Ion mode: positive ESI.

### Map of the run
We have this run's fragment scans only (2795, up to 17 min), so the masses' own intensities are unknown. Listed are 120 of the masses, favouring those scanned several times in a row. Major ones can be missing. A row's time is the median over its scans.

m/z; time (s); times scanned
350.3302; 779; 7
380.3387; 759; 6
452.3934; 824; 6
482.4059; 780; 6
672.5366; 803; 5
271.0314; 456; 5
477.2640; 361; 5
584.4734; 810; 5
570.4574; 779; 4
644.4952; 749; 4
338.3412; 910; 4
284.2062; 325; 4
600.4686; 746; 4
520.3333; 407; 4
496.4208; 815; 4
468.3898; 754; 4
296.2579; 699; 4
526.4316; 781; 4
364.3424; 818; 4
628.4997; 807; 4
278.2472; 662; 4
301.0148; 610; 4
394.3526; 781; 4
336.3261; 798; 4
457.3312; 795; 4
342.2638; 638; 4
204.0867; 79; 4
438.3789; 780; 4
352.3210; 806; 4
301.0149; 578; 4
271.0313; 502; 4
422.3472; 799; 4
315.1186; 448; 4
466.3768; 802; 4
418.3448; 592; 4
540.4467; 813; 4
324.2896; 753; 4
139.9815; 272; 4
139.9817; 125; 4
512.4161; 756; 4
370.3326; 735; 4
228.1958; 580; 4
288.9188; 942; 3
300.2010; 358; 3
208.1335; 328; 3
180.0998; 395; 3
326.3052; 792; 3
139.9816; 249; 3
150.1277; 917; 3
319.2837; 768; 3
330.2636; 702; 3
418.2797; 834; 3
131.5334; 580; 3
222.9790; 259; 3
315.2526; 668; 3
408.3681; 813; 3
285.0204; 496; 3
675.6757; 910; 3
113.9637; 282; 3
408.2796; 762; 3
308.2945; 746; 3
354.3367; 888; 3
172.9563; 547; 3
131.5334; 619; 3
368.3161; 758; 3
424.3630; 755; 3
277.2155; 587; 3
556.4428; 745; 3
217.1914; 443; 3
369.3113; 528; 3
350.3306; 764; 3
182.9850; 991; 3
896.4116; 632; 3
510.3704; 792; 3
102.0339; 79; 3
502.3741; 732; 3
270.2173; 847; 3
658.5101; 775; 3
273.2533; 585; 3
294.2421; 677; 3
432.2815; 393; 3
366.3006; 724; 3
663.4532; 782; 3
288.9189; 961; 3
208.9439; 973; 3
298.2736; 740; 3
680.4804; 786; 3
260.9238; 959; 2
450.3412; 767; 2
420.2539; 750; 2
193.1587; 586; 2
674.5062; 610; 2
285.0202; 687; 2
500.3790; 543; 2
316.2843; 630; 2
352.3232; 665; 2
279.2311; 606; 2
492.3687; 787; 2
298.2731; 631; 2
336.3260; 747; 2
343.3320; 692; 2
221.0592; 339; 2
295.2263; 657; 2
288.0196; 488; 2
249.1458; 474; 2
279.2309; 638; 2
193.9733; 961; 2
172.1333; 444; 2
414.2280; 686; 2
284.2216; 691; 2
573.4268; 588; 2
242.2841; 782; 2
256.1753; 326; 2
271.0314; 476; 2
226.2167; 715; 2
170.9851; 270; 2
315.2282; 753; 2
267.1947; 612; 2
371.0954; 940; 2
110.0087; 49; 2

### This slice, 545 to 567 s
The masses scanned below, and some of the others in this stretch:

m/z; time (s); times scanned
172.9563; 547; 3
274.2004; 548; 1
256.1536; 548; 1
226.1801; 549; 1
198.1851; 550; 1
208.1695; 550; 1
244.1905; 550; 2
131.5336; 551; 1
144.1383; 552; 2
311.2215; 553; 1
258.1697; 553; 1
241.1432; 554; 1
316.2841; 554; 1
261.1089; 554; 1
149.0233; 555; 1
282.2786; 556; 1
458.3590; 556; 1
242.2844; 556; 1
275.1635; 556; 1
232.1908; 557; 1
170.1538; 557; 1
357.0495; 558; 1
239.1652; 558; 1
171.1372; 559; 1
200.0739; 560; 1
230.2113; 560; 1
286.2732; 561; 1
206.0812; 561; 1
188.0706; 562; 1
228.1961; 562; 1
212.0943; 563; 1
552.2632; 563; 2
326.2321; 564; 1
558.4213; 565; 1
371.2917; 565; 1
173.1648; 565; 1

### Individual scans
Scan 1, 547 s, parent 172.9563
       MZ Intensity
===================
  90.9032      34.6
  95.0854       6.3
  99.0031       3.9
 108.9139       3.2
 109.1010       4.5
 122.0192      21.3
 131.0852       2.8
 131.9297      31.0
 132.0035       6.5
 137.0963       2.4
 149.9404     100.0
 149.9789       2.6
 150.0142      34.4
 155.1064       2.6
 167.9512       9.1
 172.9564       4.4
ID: Reads as iron adduct ion (FeC4H6N2Cl+). Estimated probability 0.88.

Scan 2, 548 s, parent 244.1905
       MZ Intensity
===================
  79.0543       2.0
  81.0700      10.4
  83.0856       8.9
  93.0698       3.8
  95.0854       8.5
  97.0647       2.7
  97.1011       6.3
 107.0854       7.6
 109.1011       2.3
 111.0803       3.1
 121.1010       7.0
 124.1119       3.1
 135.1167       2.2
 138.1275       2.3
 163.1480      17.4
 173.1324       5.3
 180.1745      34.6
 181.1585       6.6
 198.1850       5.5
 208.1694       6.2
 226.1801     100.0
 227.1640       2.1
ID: Likely formula C13H25NO3 ([M+H]+, ion C13H26NO3+). Estimated probability 0.99. Likely class: Fatty Acyls.
Peaks:
  81.0700: C6H9+
  83.0856: C6H11+
  95.0854: C7H11+
  97.1011: C7H13+
  107.0854: C8H11+
  121.1010: C9H13+
  163.1480: C12H19+
  173.1324: C13H17+
  180.1745: C12H22N+
  181.1585: C12H21O+
  198.1850: C12H24NO+
  208.1694: C13H22NO+
  226.1801: C13H24NO2+
Possible structures for C13H25NO3 [M+H]+ (probability):
  13-amino-13-oxotridecanoic acid, NC(=O)CCCCCCCCCCCC(=O)O (in silico) 21%
  other 79%

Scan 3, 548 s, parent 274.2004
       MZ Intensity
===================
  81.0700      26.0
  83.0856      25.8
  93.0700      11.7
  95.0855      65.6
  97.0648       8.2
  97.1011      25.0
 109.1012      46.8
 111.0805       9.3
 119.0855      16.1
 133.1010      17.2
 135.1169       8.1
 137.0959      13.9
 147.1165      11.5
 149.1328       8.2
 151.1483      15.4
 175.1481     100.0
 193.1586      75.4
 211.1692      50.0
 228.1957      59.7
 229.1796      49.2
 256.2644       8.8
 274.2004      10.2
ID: Ion formula C14H28NO4+; adduct and structure open. Estimated probability 1.00.
Peaks:
  81.0700: C6H9+
  83.0856: C6H11+
  93.0700: C7H9+
  95.0855: C7H11+
  97.0648: C6H9O+
  97.1011: C7H13+
  109.1012: C8H13+
  111.0805: C7H11O+
  119.0855: C9H11+
  133.1010: C10H13+
  135.1169: C10H15+
  137.0959: C9H13O+
  147.1165: C11H15+
  149.1328: C11H17+
  151.1483: C11H19+
  175.1481: C13H19+
  193.1586: C13H21O+
  211.1692: C13H23O2+
  228.1957: C13H26NO2+
  229.1796: C13H25O3+
  274.2004: C14H28NO4+ precursor

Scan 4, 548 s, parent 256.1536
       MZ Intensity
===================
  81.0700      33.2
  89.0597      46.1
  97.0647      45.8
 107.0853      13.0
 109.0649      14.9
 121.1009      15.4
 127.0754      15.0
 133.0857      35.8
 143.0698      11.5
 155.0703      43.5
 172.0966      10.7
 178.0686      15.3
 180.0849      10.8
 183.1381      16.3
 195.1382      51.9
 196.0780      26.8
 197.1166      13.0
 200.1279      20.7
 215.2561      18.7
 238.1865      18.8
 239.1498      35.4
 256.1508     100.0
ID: Small ions: 127.0754 C7H11O2+, 121.1009 C9H13+, 109.0649 C7H9O+, 107.0853 C8H11+, 89.0597 C4H9O2+, 81.0700 C6H9+. Possible markers: 89.0597 (polyethylene glycol unit). Formula candidates: C13H22NO4+, score 0.34.

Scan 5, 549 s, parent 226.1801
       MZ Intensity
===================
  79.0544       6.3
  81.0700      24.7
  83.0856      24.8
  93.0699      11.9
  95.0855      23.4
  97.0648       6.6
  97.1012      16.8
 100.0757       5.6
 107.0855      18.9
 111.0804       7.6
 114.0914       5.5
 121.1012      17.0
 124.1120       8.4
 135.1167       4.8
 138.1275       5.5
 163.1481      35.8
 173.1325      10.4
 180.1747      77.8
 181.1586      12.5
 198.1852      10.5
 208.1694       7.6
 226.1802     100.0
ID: Comes out with scan 2, and the two masses fit one molecule, C13H25NO3, as [M+H]+ there and [M+H-H2O]+ here. The ion is then C13H24NO2+.
Peaks:
  79.0544: C6H7+
  81.0700: C6H9+
  83.0856: C6H11+
  93.0699: C7H9+
  95.0855: C7H11+
  97.0648: C6H9O+
  97.1012: C7H13+
  100.0757: C5H10NO+
  107.0855: C8H11+
  111.0804: C7H11O+
  114.0914: C6H12NO+
  121.1012: C9H13+
  124.1120: C8H14N+
  135.1167: C10H15+
  138.1275: C9H16N+
  163.1481: C12H19+
  173.1325: C13H17+
  180.1747: C12H22N+
  181.1586: C12H21O+
  208.1694: C13H22NO+
  226.1802: C13H24NO2+ precursor

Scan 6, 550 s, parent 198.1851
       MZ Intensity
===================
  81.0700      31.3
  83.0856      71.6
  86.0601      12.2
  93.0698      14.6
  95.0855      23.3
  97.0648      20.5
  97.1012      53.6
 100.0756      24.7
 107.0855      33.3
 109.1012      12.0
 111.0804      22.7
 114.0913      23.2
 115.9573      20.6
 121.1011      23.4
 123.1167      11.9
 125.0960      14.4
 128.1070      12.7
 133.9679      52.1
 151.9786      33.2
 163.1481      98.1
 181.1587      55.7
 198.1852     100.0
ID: Level 3: related to the [M+H-H2O]+ ion of 3-hydroxylauric acid, CCCCCCCCCC(O)CC(=O)O, with +HN -O (-0.9840 Da). Ion formula C12H24NO+. Probably O replaced by NH (such as acid to amide); the site is not known. Treat the relationship as a lead only.
Peaks:
  81.0700: C6H9+
  83.0856: C6H11+
  86.0601: C4H8NO+
  93.0698: C7H9+
  95.0855: C7H11+
  97.0648: C6H9O+
  97.1012: C7H13+
  100.0756: C5H10NO+
  107.0855: C8H11+
  109.1012: C8H13+
  111.0804: C7H11O+
  114.0913: C6H12NO+
  121.1011: C9H13+
  123.1167: C9H15+
  125.0960: C8H13O+
  128.1070: C7H14NO+
  163.1481: C12H19+
  181.1587: C12H21O+
  198.1852: C12H24NO+ precursor

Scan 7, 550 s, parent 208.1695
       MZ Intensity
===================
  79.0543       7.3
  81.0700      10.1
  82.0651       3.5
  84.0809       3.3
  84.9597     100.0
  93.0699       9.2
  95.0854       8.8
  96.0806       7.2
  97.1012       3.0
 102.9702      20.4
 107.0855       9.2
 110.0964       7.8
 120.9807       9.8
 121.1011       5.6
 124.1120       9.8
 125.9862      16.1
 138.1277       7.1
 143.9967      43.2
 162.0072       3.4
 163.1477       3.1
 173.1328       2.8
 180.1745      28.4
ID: Best ion formula, uncertain: C13H22NO+. Much of the strong signal is not assigned to this ion.

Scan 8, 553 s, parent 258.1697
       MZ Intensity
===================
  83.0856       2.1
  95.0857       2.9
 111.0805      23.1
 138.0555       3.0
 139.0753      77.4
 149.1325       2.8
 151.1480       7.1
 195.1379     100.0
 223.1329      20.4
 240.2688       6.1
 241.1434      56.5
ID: Ion formula C13H24NO4+; adduct and structure open. Estimated probability 1.00.
Peaks:
  111.0805: C7H11O+
  139.0753: C8H11O2+
  151.1480: C11H19+
  195.1379: C12H19O2+
  223.1329: C13H19O3+
  241.1434: C13H21O4+

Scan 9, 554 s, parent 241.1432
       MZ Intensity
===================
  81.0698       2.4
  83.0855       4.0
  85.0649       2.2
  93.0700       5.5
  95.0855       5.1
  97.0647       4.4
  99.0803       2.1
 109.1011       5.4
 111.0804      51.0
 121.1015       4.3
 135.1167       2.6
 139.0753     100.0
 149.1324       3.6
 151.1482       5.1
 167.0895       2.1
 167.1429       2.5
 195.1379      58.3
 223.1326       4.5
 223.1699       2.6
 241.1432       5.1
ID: Ion formula C13H21O4+; adduct and structure open. Estimated probability 0.99.
Peaks:
  83.0855: C6H11+
  93.0700: C7H9+
  95.0855: C7H11+
  97.0647: C6H9O+
  109.1011: C8H13+
  111.0804: C7H11O+
  121.1015: C9H13+
  139.0753: C8H11O2+
  151.1482: C11H19+
  195.1379: C12H19O2+
  223.1326: C13H19O3+
  241.1432: C13H21O4+ precursor

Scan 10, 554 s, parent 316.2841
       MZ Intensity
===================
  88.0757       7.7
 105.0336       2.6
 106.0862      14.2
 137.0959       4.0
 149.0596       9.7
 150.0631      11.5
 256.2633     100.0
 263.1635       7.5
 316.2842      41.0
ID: Ion formula C18H38NO3+; adduct and structure open. Estimated probability 1.00.
Peaks:
  88.0757: C4H10NO+
  106.0862: C4H12NO2+
  137.0959: C9H13O+
  256.2633: C16H34NO+
  316.2842: C18H38NO3+ precursor

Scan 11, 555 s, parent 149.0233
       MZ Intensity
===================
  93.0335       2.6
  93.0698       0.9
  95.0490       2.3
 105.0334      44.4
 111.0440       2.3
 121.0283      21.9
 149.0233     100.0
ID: Ion formula C8H5O3+; adduct and structure open. Estimated probability 1.00.
Peaks:
  93.0335: C6H5O+
  105.0334: C7H5O+
  121.0283: C7H5O2+
  149.0233: C8H5O3+ precursor

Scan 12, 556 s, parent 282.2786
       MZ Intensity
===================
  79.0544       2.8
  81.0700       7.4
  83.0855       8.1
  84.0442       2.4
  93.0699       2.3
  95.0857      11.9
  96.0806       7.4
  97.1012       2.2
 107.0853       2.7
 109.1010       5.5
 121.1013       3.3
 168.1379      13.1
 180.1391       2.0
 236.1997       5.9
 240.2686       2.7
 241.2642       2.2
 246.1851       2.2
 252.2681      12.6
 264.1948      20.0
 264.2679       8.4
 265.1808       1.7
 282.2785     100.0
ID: Ion formula C18H36NO+; adduct and structure open. Estimated probability 1.00.
Peaks:
  79.0544: C6H7+
  81.0700: C6H9+
  83.0855: C6H11+
  84.0442: C4H6NO+
  93.0699: C7H9+
  95.0857: C7H11+
  96.0806: C6H10N+
  97.1012: C7H13+
  107.0853: C8H11+
  109.1010: C8H13+
  121.1013: C9H13+
  168.1379: C10H18NO+
  240.2686: C16H34N+
  252.2681: C17H34N+
  264.2679: C18H34N+
  282.2785: C18H36NO+ precursor

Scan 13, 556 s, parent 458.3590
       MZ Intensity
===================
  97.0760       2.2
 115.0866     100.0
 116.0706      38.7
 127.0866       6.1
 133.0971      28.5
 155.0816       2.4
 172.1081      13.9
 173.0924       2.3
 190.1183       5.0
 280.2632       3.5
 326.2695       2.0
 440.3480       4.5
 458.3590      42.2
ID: Likely formula C24H47N3O5 ([M+H]+, ion C24H48N3O5+). Estimated probability 1.00. Likely class: Carboxylic acids and derivatives.
Peaks:
  115.0866: C5H11N2O+
  116.0706: C5H10NO2+
  127.0866: C6H11N2O+
  133.0971: C5H13N2O2+
  172.1081: C7H14N3O2+
  190.1183: C7H16N3O3+
  440.3480: C24H46N3O4+
  458.3590: C24H48N3O5+ precursor
Possible structures for C24H47N3O5 [M+H]+ (probability):
  CCCCCCCCCCCCCCC(O)CC(=O)NCC(=O)NC(CCCN)C(=O)O (in silico) 22%
  other 78%

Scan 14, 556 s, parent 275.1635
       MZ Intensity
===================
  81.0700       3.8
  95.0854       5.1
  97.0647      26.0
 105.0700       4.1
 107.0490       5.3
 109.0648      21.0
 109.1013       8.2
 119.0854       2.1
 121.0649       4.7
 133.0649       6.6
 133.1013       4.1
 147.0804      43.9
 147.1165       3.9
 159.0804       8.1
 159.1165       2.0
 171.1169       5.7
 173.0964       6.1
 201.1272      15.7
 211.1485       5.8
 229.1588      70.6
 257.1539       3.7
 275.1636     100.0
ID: Likely formula C17H22O3 ([M+H]+, ion C17H23O3+). Estimated probability 0.80.
Peaks:
  81.0700: C6H9+
  95.0854: C7H11+
  97.0647: C6H9O+
  105.0700: C8H9+
  107.0490: C7H7O+
  109.0648: C7H9O+
  109.1013: C8H13+
  121.0649: C8H9O+
  133.0649: C9H9O+
  133.1013: C10H13+
  147.0804: C10H11O+
  147.1165: C11H15+
  159.0804: C11H11O+
  171.1169: C13H15+
  173.0964: C12H13O+
  201.1272: C14H17O+
  211.1485: C16H19+
  229.1588: C16H21O+
  257.1539: C17H21O2+
  275.1636: C17H23O3+ precursor
Possible structures for C17H22O3 [M+H]+ (probability):
  Podocarpic acid, CC1(C(=O)O)CCCC2(C)c3cc(O)ccc3CCC12 41%
  CC12CCCC3(OC1=O)C2CC=C1CC(=O)CCC13C 7%
  CC12CCC(=O)C=C1CCC1C2=CCCC1(C)C(=O)O 5%
  13-Hydroxy-8,11,13-podocarpatrien-18-oic acid, CC1(C(=O)O)CCCC2(C)c3ccc(O)cc3CCC12 3%
  other 44%

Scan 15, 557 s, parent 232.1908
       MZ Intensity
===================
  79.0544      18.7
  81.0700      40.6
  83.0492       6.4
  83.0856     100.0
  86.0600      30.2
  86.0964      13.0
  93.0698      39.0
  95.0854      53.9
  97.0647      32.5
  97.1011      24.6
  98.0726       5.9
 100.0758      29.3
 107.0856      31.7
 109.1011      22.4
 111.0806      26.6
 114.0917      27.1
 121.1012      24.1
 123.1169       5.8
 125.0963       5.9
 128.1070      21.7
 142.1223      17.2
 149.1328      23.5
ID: Ion formula C12H26NO3+; adduct and structure open. Estimated probability 0.98.
Peaks:
  79.0544: C6H7+
  81.0700: C6H9+
  83.0492: C5H7O+
  83.0856: C6H11+
  86.0600: C4H8NO+
  86.0964: C5H12N+
  93.0698: C7H9+
  95.0854: C7H11+
  97.0647: C6H9O+
  97.1011: C7H13+
  100.0758: C5H10NO+
  107.0856: C8H11+
  109.1011: C8H13+
  111.0806: C7H11O+
  114.0917: C6H12NO+
  121.1012: C9H13+
  123.1169: C9H15+
  125.0963: C8H13O+
  128.1070: C7H14NO+
  142.1223: C8H16NO+
  149.1328: C11H17+

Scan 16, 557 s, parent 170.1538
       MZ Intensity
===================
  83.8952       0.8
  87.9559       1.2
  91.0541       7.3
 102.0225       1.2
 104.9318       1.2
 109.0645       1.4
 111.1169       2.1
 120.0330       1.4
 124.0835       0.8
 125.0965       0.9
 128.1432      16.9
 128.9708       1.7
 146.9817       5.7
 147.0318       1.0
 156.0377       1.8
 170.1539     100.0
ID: Likely formula C10H19NO ([M+H]+, ion C10H20NO+). Estimated probability 0.96.
Peaks:
  91.0541: C7H7+
  111.1169: C8H15+
  125.0965: C8H13O+
  128.1432: C8H18N+
  170.1539: C10H20NO+ precursor

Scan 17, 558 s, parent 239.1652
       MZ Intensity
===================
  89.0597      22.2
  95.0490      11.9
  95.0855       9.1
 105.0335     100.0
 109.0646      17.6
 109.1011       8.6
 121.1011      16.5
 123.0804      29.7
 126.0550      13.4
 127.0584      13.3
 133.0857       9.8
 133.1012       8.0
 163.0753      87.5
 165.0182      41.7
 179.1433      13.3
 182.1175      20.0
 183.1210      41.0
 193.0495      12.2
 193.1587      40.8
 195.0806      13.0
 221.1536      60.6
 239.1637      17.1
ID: Likely formula C14H22O3 ([M+H]+, ion C14H23O3+). Estimated probability 0.71.
Peaks:
  95.0490: C6H7O+
  95.0855: C7H11+
  105.0335: C7H5O+
  109.0646: C7H9O+
  109.1011: C8H13+
  121.1011: C9H13+
  123.0804: C8H11O+
  133.1012: C10H13+
  179.1433: C12H19O+
  193.1587: C13H21O+
  221.1536: C14H21O2+
  239.1637: C14H23O3+ precursor

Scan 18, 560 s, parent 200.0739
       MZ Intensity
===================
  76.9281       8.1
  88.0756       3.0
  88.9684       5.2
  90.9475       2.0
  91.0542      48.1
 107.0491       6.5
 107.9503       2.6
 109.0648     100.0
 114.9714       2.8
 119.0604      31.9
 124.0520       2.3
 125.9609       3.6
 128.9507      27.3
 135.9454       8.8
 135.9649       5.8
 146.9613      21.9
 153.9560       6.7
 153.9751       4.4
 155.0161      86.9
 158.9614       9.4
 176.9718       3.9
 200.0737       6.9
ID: Best ion formula, uncertain: C9H14NO2S+. The call may need more than this one scan. Estimated probability 0.76.
Peaks:
  88.9684: C2HO2S+
  91.0542: C7H7+
  107.0491: C7H7O+
  109.0648: C7H9O+
  155.0161: C7H7O2S+
  200.0737: C9H14NO2S+ precursor

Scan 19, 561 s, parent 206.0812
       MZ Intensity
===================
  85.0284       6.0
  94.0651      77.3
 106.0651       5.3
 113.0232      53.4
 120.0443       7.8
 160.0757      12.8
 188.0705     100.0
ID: Likely formula C11H11NO3 ([M+H]+, ion C11H12NO3+). Estimated probability 0.99. Likely class: Benzene and substituted derivatives.
Peaks:
  85.0284: C4H5O2+
  94.0651: C6H8N+
  106.0651: C7H8N+
  113.0232: C5H5O3+
  120.0443: C7H6NO+
  160.0757: C10H10NO+
  188.0705: C11H10NO2+

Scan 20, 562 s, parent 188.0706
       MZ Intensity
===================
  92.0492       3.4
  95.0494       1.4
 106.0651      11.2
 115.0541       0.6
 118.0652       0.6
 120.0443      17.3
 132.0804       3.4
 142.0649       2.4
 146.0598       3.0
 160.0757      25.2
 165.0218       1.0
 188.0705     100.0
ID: Comes out with scan 19, and together they fit one molecule, C11H11NO3, as [M+H]+ there and [M+H-H2O]+ here. So this ion is probably C11H10NO2+.
Peaks:
  92.0492: C6H6N+
  95.0494: C6H7O+
  106.0651: C7H8N+
  120.0443: C7H6NO+
  132.0804: C9H10N+
  142.0649: C10H8N+
  146.0598: C9H8NO+
  160.0757: C10H10NO+
  188.0705: C11H10NO2+ precursor

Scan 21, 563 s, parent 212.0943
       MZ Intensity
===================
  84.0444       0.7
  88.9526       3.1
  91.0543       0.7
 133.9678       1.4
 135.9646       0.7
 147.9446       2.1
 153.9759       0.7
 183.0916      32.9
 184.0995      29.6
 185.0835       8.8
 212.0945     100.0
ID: Mass differences fit HCN to 185.0835, CO to 184.0995.

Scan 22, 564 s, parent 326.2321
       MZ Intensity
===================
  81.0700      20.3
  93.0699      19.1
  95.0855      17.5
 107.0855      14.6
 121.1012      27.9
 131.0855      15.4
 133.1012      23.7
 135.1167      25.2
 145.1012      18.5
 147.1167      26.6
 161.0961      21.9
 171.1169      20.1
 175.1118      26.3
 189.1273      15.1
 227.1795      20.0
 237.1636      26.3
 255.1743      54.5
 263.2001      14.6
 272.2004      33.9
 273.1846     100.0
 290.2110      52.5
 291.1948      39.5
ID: Ion formula C18H32NO4+; adduct and structure open. Estimated probability 0.99.
Peaks:
  81.0700: C6H9+
  93.0699: C7H9+
  95.0855: C7H11+
  107.0855: C8H11+
  121.1012: C9H13+
  131.0855: C10H11+
  133.1012: C10H13+
  135.1167: C10H15+
  145.1012: C11H13+
  147.1167: C11H15+
  161.0961: C11H13O+
  171.1169: C13H15+
  175.1118: C12H15O+
  227.1795: C17H23+
  237.1636: C18H21+
  255.1743: C18H23O+
  263.2001: C17H27O2+
  272.2004: C18H26NO+
  273.1846: C18H25O2+
  290.2110: C18H28NO2+
  291.1948: C18H27O3+

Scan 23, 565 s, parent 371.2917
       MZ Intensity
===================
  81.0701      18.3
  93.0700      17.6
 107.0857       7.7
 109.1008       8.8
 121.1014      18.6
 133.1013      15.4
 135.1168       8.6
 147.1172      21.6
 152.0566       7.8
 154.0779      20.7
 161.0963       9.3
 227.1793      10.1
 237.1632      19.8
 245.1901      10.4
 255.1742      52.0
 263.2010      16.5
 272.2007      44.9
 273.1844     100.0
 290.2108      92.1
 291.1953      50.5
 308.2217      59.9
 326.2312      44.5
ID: Small ions: 147.1172 C11H15+, 135.1168 C10H15+, 133.1013 C10H13+, 121.1014 C9H13+, 109.1008 C8H13+, 107.0857 C8H11+, 93.0700 C7H9+, 81.0701 C6H9+.

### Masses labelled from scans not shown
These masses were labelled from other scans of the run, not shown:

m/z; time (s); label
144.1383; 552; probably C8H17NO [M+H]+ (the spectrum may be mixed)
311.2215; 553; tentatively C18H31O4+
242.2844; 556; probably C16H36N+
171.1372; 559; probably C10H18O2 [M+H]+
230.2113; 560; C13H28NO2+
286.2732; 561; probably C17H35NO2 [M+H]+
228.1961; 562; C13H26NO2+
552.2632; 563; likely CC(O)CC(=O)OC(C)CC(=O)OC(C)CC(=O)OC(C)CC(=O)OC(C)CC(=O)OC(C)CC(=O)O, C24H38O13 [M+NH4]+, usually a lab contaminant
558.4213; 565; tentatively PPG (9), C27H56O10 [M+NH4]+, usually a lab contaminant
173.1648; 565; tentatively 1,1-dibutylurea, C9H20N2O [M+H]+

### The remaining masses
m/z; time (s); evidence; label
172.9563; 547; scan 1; probably an iron adduct ion
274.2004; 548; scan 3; C14H28NO4+
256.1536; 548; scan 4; not assigned
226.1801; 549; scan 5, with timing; probably [M+H-H2O]+ of the molecule that gives 244.1905 (C13H25NO3)
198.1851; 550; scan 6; C12H24NO+
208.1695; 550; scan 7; tentatively C13H22NO+ (the spectrum may be mixed)
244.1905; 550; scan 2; probably C13H25NO3 [M+H]+
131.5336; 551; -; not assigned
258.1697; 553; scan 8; C13H24NO4+
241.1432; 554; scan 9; C13H21O4+
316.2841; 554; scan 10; C18H38NO3+
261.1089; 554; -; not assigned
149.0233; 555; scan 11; C8H5O3+
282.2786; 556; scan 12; C18H36NO+
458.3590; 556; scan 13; probably C24H47N3O5 [M+H]+
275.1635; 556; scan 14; probably C17H22O3 [M+H]+
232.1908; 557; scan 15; C12H26NO3+
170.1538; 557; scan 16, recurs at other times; probably C10H19NO [M+H]+ (perhaps background, or a peak's tail)
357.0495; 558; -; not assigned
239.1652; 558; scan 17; probably C14H22O3 [M+H]+
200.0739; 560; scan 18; tentatively C9H14NO2S+
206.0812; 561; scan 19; probably C11H11NO3 [M+H]+
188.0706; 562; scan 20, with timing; probably [M+H-H2O]+ of the molecule that gives 206.0812 (C11H11NO3)
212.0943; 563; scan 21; not assigned
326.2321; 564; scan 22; C18H32NO4+
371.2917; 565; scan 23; not assigned

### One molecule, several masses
- At 550 s, 2 masses probably come from one molecule, C13H25NO3: 244.1905 [M+H]+ and 226.1801 [M+H-H2O]+.
- At 561 s, 2 masses probably come from one molecule, C11H11NO3: 206.0812 [M+H]+ and 188.0706 [M+H-H2O]+.